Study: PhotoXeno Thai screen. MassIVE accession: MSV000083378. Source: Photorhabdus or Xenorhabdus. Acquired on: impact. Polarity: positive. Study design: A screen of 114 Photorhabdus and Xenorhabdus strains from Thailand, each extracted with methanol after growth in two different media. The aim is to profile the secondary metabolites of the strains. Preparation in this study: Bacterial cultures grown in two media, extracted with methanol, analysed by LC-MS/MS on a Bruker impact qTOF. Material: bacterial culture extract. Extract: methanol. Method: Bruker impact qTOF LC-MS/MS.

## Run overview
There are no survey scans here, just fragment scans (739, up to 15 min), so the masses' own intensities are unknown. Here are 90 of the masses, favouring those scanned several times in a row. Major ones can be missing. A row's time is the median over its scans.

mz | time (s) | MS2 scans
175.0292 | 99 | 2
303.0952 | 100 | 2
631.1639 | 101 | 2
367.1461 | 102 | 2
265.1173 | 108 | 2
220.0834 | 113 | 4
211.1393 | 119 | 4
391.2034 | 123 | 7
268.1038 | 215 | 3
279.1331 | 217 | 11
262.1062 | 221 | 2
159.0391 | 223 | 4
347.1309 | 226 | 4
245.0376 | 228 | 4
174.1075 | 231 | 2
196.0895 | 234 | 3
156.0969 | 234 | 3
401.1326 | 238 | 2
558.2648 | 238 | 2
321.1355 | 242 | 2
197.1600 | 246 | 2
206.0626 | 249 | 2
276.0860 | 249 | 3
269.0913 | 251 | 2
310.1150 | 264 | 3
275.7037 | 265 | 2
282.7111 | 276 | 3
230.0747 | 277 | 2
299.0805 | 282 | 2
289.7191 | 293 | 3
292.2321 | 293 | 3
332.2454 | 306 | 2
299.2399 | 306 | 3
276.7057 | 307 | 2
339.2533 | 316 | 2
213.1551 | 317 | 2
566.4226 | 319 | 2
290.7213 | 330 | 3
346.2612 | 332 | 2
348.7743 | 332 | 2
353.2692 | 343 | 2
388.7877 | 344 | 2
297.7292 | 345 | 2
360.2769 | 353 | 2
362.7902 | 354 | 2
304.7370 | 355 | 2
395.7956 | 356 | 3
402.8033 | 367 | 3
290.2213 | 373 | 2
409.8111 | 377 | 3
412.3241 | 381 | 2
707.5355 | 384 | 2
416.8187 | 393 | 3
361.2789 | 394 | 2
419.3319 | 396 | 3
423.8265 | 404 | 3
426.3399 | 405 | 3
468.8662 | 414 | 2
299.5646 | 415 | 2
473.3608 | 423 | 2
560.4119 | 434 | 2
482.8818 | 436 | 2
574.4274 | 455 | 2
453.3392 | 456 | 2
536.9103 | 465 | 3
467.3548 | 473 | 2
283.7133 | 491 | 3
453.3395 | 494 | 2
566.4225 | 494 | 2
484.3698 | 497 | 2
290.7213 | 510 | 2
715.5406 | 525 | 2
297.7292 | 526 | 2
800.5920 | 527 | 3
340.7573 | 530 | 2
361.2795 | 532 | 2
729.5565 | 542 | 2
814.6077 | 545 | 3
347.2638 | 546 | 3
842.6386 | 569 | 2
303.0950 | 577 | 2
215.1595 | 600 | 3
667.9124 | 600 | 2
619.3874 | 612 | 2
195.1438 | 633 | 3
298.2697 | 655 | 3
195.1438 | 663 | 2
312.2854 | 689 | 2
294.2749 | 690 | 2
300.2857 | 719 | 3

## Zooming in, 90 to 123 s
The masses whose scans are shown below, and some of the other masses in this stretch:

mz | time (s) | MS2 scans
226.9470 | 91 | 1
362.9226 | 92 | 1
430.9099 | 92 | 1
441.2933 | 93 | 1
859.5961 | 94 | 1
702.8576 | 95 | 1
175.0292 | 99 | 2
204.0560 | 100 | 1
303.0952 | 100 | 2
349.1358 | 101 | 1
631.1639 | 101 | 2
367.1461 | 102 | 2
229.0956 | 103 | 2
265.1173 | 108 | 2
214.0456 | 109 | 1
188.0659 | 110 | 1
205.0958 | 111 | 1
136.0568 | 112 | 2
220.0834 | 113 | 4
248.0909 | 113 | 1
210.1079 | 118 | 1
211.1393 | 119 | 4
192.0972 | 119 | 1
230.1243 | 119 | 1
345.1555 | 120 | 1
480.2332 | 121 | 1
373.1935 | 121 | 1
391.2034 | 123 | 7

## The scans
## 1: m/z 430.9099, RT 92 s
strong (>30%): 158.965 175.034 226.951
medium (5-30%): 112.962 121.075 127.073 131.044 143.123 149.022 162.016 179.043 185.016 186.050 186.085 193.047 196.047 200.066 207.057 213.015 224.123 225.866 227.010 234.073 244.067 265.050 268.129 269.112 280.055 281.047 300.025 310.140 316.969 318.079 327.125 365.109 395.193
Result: Likely salt cluster ion. This scan alone may not settle the call.

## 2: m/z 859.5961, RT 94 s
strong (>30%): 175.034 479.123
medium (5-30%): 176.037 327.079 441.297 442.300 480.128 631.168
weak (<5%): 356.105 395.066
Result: Composition C52H84NaO8+; not identified further. This scan alone may not settle the call.
Assigned peaks:
175.034: C8H8NaO3+
Candidates for C26H42O4 [2M+Na]+, with the chance of each:
Diisononyl phthalate, CC(C)CCCCCCOC(=O)c1ccccc1C(=O)OCCCCCCC(C)C (29%)
Dinonyl phthalate, CCCCCCCCCOC(=O)c1ccccc1C(=O)OCCCCCCCCC (5%)
bis(2-ethylheptyl) benzene-1,2-dicarboxylate, CCCCCC(CC)COC(=O)c1ccccc1C(=O)OCC(CC)CCCCC (4%)
bis(2,6-dimethylheptyl) benzene-1,2-dicarboxylate, CC(C)CCCC(C)COC(=O)c1ccccc1C(=O)OCC(C)CCCC(C)C (4%)
Di(2,6-dimethyl-4-heptyl) phthalate, CC(C)CC(CC(C)C)OC(=O)c1ccccc1C(=O)OC(CC(C)C)CC(C)C (3%)
not listed (55%)

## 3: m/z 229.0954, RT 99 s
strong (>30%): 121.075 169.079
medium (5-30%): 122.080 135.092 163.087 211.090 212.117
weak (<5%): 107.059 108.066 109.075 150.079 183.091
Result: Best ion formula, uncertain: C13H13N2O2+.
Assigned peaks:
183.091: C12H11N2+ (loss of CH2O2)
163.087: C9H11N2O+ (loss of C4H2O)
121.075: C7H9N2+

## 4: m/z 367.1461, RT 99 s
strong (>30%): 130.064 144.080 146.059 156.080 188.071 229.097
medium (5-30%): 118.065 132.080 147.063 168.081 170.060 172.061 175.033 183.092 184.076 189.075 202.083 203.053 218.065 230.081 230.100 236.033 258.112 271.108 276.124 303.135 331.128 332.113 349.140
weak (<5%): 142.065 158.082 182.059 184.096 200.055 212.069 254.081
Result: Likely 1-beta-D-Glucopyranosyl-L-tryptophan, NC(Cc1cn(C2OC(CO)C(O)C(O)C2O)c2ccccc12)C(=O)O (C17H22N2O7, [M+H]+). Likely class: Nucleoside and nucleotide analogues.
Assigned peaks:
349.140: C17H21N2O6+ (loss of H2O)
332.113: C17H18NO6+ (loss of H2O + NH3)
331.128: C17H19N2O5+ (loss of 2 H2O)
303.135: C16H19N2O4+ (loss of CH2O2 + H2O)
276.124: C15H18NO4+ (loss of C2H5NO3)
271.108: C15H15N2O3+
258.112: C15H16NO3+
254.081: C15H12NO3+
230.081: C13H12NO3+
229.097: C13H13N2O2+
218.065: C8H12NO6+
203.053: C8H11O6+
202.083: C12H12NO2+
200.055: C8H10NO5+
188.071: C11H10NO2+
184.076: C12H10NO+
183.092: C12H11N2+
182.059: C12H8NO+
175.033: C5H7N2O5+
170.060: C11H8NO+
168.081: C12H10N+
156.080: C11H10N+
146.059: C9H8NO+
144.080: C10H10N+
142.065: C10H8N+
132.080: C9H10N+
130.064: C9H8N+ indolylmethyl (quinolinium)
118.065: C8H8N+
Candidates for C17H22N2O7 [M+H]+, with the chance of each:
1-beta-D-Glucopyranosyl-L-tryptophan, NC(Cc1cn(C2OC(CO)C(O)C(O)C2O)c2ccccc12)C(=O)O (71%)
Tryptophan 2-C-mannoside, NC(Cc1c(C2OC(CO)C(O)C(O)C2O)[nH]c2ccccc12)C(=O)O (9%)
not listed (20%)

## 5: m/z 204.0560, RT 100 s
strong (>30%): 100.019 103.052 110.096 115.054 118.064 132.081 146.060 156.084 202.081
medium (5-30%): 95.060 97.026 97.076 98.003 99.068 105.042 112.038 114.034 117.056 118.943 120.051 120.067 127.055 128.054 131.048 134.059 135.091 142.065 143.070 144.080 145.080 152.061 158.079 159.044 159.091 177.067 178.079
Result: Unknown.

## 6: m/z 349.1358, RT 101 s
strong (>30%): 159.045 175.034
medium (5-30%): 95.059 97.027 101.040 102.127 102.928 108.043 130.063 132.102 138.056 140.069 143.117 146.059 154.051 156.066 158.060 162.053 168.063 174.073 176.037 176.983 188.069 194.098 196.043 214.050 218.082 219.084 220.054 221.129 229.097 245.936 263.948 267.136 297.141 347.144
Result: Tentatively 1-beta-D-Glucopyranosyl-L-tryptophan, NC(Cc1cn(C2OC(CO)C(O)C(O)C2O)c2ccccc12)C(=O)O or a related isomer (C17H22N2O7, [M+H-H2O]+). This ion alone may not settle the call.
Assigned peaks:
229.097: C13H13N2O2+
221.129: C12H17N2O2+
219.084: C9H15O6+
214.050: C12H8NO3+
188.069: C11H10NO2+
175.034: C5H7N2O5+
168.063: C8H10NO3+
162.053: C9H8NO2+
159.045: C10H7O2+
158.060: C10H8NO+
156.066: C7H10NO3+
146.059: C9H8NO+
143.117: C7H15N2O+
140.069: C7H10NO2+
138.056: C7H8NO2+
132.102: C6H14NO2+
130.063: C9H8N+
108.043: C6H6NO+
97.027: C5H5O2+
95.059: C5H7N2+

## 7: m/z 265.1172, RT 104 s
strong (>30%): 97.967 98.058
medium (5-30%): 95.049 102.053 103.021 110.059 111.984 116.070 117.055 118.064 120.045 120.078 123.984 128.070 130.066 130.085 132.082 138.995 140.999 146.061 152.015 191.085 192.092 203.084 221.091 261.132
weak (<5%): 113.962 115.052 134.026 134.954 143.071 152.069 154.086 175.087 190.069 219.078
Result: Best ion formula, uncertain: C10H21N2O4S+. This scan alone may not settle the call.
Assigned peaks:
219.078: C8H15N2O3S+ (loss of C2H6O)
203.084: C8H15N2O2S+ (loss of C2H6O2)
191.085: C7H15N2O2S+ (loss of C3H6O2)
154.086: C8H12NO2+
152.069: C8H10NO2+
152.015: C7H6NOS+
146.061: C9H8NO+
143.071: C7H11O3+
140.999: C6H5O2S+
138.995: C5H3N2OS+
134.026: C4H8NO2S+
132.082: C6H14NS+
130.085: C6H12NO2+
128.070: C6H10NO2+
120.078: C8H10N+
118.064: C8H8N+
117.055: C5H9O3+
116.070: C5H10NO2+
113.962: C3NO2S+
111.984: C4H2NOS+
110.059: C6H8NO+
103.021: C4H7OS+
102.053: C4H8NO2+
98.058: C5H8NO+
97.967: C3NOS+
95.049: C6H7O+

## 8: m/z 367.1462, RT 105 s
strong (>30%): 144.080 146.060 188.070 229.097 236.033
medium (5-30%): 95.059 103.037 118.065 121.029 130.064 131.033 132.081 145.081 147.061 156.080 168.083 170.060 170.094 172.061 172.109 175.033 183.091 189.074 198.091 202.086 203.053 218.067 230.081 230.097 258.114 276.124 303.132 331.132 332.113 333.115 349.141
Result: Tentatively 1-beta-D-Glucopyranosyl-L-tryptophan, NC(Cc1cn(C2OC(CO)C(O)C(O)C2O)c2ccccc12)C(=O)O (C17H22N2O7, [M+H]+). Likely class: Nucleoside and nucleotide analogues.
Assigned peaks:
349.141: C17H21N2O6+ (loss of H2O)
332.113: C17H18NO6+ (loss of H2O + NH3)
303.132: C16H19N2O4+ (loss of CH2O2 + H2O)
276.124: C15H18NO4+ (loss of C2H5NO3)
258.114: C15H16NO3+
230.081: C13H12NO3+
229.097: C13H13N2O2+
203.053: C8H11O6+
202.086: C12H12NO2+
198.091: C13H12NO+
188.070: C11H10NO2+
183.091: C12H11N2+
175.033: C5H7N2O5+
172.061: C7H10NO4+
170.094: C12H12N+
170.060: C11H8NO+
156.080: C11H10N+
146.060: C9H8NO+
144.080: C10H10N+
132.081: C9H10N+
131.033: C5H7O4+
130.064: C9H8N+
121.029: C7H5O2+
118.065: C8H8N+
103.037: C4H7O3+
95.059: C5H7N2+
Candidates for C17H22N2O7 [M+H]+, with the chance of each:
1-beta-D-Glucopyranosyl-L-tryptophan, NC(Cc1cn(C2OC(CO)C(O)C(O)C2O)c2ccccc12)C(=O)O (69%)
Tryptophan 2-C-mannoside, NC(Cc1c(C2OC(CO)C(O)C(O)C2O)[nH]c2ccccc12)C(=O)O (9%)
not listed (22%)

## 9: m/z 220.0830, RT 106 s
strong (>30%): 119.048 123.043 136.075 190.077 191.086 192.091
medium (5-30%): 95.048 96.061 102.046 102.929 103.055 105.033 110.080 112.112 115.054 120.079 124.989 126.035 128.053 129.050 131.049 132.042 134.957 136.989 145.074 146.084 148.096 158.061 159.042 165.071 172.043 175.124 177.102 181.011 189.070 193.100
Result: Mass differences fit C2H2O3 to 146.084. Small ions: 112.112 C7H14N+.

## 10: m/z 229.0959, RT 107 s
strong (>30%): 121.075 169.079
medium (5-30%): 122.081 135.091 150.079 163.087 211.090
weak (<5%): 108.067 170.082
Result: Best ion formula, uncertain: C13H13N2O2+.
Assigned peaks:
163.087: C9H11N2O+ (loss of C4H2O)
121.075: C7H9N2+

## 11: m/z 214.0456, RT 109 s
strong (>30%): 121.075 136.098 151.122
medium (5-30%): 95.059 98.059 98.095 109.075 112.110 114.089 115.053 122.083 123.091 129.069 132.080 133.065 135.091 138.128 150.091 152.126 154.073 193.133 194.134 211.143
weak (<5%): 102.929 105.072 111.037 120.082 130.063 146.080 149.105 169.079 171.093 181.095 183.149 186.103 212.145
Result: Best ion formula, uncertain: C10H9NNaO3+. This ion alone may not settle the call. Much of the strong signal is not assigned to this ion.

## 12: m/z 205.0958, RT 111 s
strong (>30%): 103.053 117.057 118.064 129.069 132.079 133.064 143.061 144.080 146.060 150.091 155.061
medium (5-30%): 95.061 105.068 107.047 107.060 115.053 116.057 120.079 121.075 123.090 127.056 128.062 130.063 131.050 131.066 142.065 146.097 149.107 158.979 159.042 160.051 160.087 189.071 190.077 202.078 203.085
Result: [M+H]+ of C11H12N2O2; probably Tryptophan, NC(Cc1c[nH]c2ccccc12)C(=O)O or a near isomer.
Assigned peaks:
159.042: C10H7O2+ (loss of CH6N2)
155.061: C10H7N2+
150.091: C9H12NO+ (loss of C2HNO)
149.107: C9H13N2+ (loss of C2O2)
146.097: C10H12N+ (loss of CHNO2)
146.060: C9H8NO+ (loss of C2H5NO)
144.080: C10H10N+ (loss of CH3NO2)
143.061: C9H7N2+ (loss of C2H6O2)
142.065: C10H8N+ (loss of CH5NO2)
133.064: C9H9O+ (loss of C2H4N2O)
132.079: C9H10N+ (loss of C2H3NO2)
131.050: C9H7O+ (loss of C2H6N2O)
130.063: C9H8N+ (loss of C2H5NO2)
129.069: C10H9+ (loss of CH4N2O2)
123.090: C7H11N2+ (loss of C4H2O2)
121.075: C7H9N2+ (loss of C4H4O2)
120.079: C8H10N+ (loss of C3H3NO2)
118.064: C8H8N+ (loss of C3H5NO2)
115.053: C9H7+ (loss of C2H6N2O2)
107.060: C6H7N2+ (loss of C5H6O2)
107.047: C7H7O+ (loss of C4H6N2O)
105.068: C8H9+
103.053: C8H7+
95.061: C5H7N2+
Candidates for C11H12N2O2 [M+H]+, with the chance of each:
Tryptophan, NC(Cc1c[nH]c2ccccc12)C(=O)O (44%)
not listed (56%)

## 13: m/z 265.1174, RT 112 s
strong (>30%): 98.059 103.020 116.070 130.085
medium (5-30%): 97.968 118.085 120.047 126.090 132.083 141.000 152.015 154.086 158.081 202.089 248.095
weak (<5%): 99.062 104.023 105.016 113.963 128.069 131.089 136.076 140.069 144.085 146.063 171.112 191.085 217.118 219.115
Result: Formula candidates: C10H21N2O4S+ 0.27. Small ions: 118.085 C5H12NO2+, 116.070 C5H10NO2+.

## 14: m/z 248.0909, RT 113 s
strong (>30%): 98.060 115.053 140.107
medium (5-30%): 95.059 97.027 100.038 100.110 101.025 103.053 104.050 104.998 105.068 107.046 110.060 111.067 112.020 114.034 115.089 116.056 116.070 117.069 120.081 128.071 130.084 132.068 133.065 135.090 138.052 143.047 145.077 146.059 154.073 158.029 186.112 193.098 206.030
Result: Best ion formula, uncertain: C13H14NO4+.
Assigned peaks:
146.059: C9H8NO+
143.047: C10H7O+
138.052: C7H8NO2+
133.065: C9H9O+
128.071: C6H10NO2+
120.081: C8H10N+
117.069: C9H9+
116.070: C5H10NO2+
115.053: C9H7+
110.060: C6H8NO+
105.068: C8H9+
104.050: C7H6N+
103.053: C8H7+
100.038: C4H6NO2+
98.060: C5H8NO+
97.027: C5H5O2+

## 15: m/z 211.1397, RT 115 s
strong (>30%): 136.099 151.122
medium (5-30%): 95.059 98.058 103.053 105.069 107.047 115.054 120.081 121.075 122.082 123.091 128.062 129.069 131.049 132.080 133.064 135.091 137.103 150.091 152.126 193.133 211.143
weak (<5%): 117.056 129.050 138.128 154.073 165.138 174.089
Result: Ion C11H19N2O2+, likely [M+H]+ of C11H18N2O2; structure open.
Assigned peaks:
211.143: precursor
193.133: C11H17N2O+ (loss of H2O)
151.122: C9H15N2+ (loss of C2H4O2)
150.091: C9H12NO+ (loss of C2H7NO)
135.091: C8H11N2+ (loss of C3H8O2)
133.064: C9H9O+
132.080: C9H10N+
129.069: C10H9+
123.091: C7H11N2+ (loss of C4H8O2)
121.075: C7H9N2+ (loss of C4H10O2)
120.081: C8H10N+ (loss of C3H9NO2)
115.054: C9H7+
107.047: C7H7O+
105.069: C8H9+
103.053: C8H7+
98.058: C5H8NO+
95.059: C5H7N2+

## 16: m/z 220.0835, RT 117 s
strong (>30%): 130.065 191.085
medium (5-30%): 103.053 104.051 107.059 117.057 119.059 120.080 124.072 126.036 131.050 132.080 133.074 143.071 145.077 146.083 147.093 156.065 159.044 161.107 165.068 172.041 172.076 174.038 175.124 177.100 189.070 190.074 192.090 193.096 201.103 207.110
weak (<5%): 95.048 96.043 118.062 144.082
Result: Mass differences fit CH2O to 190.074, C2H2O3 to 146.083.

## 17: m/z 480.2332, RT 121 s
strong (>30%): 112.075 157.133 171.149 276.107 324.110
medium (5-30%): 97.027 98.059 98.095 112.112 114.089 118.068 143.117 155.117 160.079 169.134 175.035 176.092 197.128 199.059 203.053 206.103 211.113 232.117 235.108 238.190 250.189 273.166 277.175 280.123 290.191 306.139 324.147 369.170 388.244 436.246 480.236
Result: Mass differences fit CO2 to 436.246. Small ions: 112.112 C7H14N+, 98.095 C6H12N+.

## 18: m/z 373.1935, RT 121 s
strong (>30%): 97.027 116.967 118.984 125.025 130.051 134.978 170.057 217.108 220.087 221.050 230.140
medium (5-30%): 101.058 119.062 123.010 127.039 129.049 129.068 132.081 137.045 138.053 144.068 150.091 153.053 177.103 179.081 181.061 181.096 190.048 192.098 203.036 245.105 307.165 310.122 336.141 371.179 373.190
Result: Composition C17H29N2O7+; not identified further. This ion alone may not settle the call.
Assigned peaks:
307.165: C16H23N2O4+
217.108: C10H17O5+
190.048: C10H8NO3+
181.096: C9H13N2O2+
181.061: C8H9N2O3+
179.081: C9H11N2O2+
177.103: C10H13N2O+
153.053: C8H9O3+
150.091: C9H12NO+
138.053: C7H8NO2+
137.045: C4H9O5+
132.081: C9H10N+
129.068: C10H9+
127.039: C6H7O3+
101.058: C5H9O2+
97.027: C5H5O2+

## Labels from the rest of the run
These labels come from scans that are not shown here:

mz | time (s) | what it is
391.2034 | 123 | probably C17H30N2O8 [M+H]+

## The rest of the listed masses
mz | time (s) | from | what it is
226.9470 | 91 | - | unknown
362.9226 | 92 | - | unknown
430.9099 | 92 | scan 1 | probably a salt cluster ion
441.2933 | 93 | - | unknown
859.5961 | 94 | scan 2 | probably C52H84NaO8+
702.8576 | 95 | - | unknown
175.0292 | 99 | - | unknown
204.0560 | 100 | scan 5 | unknown
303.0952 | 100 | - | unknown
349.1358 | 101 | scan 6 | tentatively 1-beta-D-Glucopyranosyl-L-tryptophan or an isomer, C17H22N2O7 [M+H-H2O]+
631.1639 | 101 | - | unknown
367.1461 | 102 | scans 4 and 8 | likely 1-beta-D-Glucopyranosyl-L-tryptophan, C17H22N2O7 [M+H]+
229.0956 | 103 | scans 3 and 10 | tentatively C13H13N2O2+
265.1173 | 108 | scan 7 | tentatively C10H21N2O4S+
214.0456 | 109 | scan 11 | tentatively C10H9NNaO3+ (the spectrum may be mixed)
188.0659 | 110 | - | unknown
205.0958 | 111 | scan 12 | likely Tryptophan or an isomer, C11H12N2O2 [M+H]+
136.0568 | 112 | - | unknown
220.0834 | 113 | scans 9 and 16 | unknown
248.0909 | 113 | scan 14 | tentatively C13H14NO4+
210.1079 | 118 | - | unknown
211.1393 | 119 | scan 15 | probably C11H18N2O2 [M+H]+
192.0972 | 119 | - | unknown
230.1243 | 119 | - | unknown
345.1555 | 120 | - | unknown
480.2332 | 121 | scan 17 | unknown
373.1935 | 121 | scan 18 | probably C17H29N2O7+